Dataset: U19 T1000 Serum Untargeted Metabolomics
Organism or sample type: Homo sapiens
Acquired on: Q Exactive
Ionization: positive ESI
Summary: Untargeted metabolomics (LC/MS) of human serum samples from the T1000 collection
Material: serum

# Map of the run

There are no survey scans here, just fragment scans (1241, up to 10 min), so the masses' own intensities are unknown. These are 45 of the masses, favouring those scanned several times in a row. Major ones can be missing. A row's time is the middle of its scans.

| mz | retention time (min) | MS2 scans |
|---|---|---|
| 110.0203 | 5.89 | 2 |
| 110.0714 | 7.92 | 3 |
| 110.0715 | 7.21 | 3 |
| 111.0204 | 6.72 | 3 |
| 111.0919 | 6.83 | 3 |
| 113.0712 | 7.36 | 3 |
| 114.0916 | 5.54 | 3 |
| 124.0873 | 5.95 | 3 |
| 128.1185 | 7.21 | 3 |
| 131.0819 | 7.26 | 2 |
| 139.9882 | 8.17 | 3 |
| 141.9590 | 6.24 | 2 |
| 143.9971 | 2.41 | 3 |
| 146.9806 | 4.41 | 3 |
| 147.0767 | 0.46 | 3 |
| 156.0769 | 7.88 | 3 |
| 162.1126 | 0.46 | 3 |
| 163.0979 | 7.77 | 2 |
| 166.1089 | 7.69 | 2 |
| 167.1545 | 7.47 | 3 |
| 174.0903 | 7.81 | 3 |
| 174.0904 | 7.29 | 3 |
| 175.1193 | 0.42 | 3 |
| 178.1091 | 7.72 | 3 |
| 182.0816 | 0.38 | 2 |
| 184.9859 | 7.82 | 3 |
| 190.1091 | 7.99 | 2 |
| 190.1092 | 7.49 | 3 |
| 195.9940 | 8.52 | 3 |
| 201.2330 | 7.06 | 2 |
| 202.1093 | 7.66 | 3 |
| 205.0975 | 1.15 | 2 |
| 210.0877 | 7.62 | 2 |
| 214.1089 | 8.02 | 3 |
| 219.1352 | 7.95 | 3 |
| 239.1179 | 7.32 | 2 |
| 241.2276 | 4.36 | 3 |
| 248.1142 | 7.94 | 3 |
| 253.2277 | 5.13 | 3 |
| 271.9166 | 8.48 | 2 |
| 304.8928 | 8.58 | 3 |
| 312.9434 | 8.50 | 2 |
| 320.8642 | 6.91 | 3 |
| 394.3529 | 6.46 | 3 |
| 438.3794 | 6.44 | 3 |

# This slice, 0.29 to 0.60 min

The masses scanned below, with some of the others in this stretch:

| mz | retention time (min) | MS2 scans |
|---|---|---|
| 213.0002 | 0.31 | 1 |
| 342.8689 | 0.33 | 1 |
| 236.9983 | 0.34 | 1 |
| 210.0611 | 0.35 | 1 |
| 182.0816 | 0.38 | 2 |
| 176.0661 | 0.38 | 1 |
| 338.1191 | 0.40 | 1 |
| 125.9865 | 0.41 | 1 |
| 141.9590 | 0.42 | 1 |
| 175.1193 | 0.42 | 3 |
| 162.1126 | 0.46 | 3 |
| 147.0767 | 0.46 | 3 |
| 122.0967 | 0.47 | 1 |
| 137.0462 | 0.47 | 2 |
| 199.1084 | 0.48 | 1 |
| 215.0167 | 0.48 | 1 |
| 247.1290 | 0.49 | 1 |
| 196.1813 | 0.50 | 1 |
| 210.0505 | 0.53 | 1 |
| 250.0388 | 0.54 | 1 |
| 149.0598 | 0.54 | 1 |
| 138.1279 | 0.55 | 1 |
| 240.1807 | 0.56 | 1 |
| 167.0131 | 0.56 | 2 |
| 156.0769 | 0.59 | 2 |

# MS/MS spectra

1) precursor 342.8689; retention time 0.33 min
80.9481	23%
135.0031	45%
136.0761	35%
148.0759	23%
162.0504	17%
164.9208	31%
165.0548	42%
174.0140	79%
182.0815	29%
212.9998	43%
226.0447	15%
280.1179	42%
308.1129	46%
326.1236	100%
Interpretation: Likely inorganic or metal-containing ion. This scan alone may not settle the call.

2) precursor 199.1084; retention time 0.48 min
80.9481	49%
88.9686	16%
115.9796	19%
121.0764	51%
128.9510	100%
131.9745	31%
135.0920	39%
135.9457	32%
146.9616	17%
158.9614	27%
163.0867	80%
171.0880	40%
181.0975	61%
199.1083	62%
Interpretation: C9H15N2O3+; most likely C9H14N2O3 as [M+H]+. No structure assigned. Some main peaks are unassigned, so the spectrum may be mixed.

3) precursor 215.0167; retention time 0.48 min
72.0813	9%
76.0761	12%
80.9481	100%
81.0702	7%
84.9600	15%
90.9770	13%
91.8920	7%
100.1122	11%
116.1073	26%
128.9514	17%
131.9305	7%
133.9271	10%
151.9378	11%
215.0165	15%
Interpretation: Likely inorganic or metal-containing ion.

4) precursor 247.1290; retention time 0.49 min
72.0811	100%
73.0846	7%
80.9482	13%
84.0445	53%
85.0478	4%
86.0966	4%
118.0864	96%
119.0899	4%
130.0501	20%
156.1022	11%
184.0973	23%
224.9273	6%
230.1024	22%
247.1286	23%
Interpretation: [M+H]+ of C10H18N2O5; best candidate, uncertain: gamma-glutamylvaline, CC(C)C(NC(=O)CCC(N)C(=O)O)C(=O)O. Class: Carboxylic acids and derivatives.
Assigned peaks: 247.1286 C10H19N2O5+ (precursor); 230.1024 C10H16NO5+ (loss of NH3); 184.0973 C9H14NO3+ (loss of CH5NO2); 156.1022 C8H14NO2+ (loss of C2H5NO3); 130.0501 C5H8NO3+ (loss of C5H11NO2); 118.0864 C5H12NO2+ (loss of C5H7NO3); 86.0966 C5H12N+ (loss of C5H7NO5); 84.0445 C4H6NO+ (loss of C6H13NO4); 72.0811 C4H10N+ (loss of C6H9NO5)
Ranked candidates for C10H18N2O5 [M+H]+: gamma-glutamylvaline, CC(C)C(NC(=O)CCC(N)C(=O)O)C(=O)O, p=69%; 2-amino-5-[[(1S)-1-carboxybutyl]amino]-5-oxopentanoic acid, CCCC(NC(=O)CCC(N)C(=O)O)C(=O)O, p=4%; none of these, p=27%

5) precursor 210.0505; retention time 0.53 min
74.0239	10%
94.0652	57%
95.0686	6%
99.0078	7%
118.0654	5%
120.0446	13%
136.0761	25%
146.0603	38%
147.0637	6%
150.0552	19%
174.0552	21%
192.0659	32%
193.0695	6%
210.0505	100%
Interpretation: Small ions: 99.0078 C4H3O3+, 74.0239 C2H4NO2+.

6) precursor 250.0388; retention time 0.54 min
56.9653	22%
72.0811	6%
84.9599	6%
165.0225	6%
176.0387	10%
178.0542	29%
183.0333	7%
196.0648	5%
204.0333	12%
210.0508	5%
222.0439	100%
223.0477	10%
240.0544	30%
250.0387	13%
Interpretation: Likely calcium adduct ion: CaC10H12NO4+.

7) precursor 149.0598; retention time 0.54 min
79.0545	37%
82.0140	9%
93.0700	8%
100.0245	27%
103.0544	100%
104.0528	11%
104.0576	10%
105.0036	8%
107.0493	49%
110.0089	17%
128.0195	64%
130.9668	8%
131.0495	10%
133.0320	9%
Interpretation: C9H9O2+; most likely C9H8O2 as [M+H]+. No structure assigned.
Assigned peaks: 131.0495 C9H7O+ (loss of H2O); 107.0493 C7H7O+ (loss of C2H2O); 103.0544 C8H7+ (loss of CH2O2); 93.0700 C7H9+ (loss of C2O2); 79.0545 C6H7+ (loss of C3H2O2)
Ranked candidates: O=C(O)CC(O)c1ccccc1 as [M+H-H2O]+, p=16%; 3-Isochromanone, O=C1Cc2ccccc2CO1 as [M+H]+, p=3%; none of these, p=81%

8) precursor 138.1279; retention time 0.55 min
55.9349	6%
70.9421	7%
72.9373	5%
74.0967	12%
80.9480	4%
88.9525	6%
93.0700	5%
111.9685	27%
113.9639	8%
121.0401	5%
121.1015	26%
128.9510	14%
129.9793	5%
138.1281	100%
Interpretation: Composition C9H16N+; not identified further.

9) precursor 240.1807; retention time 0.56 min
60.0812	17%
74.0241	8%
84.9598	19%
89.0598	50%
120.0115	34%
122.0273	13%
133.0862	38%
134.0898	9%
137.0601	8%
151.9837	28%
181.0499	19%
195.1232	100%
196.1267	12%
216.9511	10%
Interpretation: Tentative composition C10H26NO5+.

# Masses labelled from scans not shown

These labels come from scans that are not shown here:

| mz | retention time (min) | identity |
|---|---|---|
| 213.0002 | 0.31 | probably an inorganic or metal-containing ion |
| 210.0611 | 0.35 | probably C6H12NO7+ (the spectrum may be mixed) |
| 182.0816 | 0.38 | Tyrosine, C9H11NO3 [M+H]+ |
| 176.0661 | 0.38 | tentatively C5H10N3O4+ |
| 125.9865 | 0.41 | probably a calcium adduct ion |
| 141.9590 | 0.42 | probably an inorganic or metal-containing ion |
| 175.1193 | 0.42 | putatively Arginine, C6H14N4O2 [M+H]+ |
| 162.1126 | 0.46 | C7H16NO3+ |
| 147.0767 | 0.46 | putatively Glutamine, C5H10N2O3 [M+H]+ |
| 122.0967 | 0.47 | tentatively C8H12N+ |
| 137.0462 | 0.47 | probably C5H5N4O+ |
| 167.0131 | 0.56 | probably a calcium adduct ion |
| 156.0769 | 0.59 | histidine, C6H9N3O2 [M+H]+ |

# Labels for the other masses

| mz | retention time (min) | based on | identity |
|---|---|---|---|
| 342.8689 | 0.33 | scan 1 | probably an inorganic or metal-containing ion |
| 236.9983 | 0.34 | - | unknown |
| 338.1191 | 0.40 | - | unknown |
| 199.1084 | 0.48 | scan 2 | probably C9H14N2O3 [M+H]+ (the spectrum may be mixed) |
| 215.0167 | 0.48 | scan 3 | probably an inorganic or metal-containing ion |
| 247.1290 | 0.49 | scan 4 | tentatively gamma-glutamylvaline, C10H18N2O5 [M+H]+ |
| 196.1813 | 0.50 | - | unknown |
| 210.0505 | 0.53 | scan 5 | unknown |
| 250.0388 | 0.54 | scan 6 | probably a calcium adduct ion |
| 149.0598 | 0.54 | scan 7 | probably C9H8O2 [M+H]+ |
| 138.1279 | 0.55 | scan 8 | probably C9H16N+ |
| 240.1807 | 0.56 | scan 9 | tentatively C10H26NO5+ |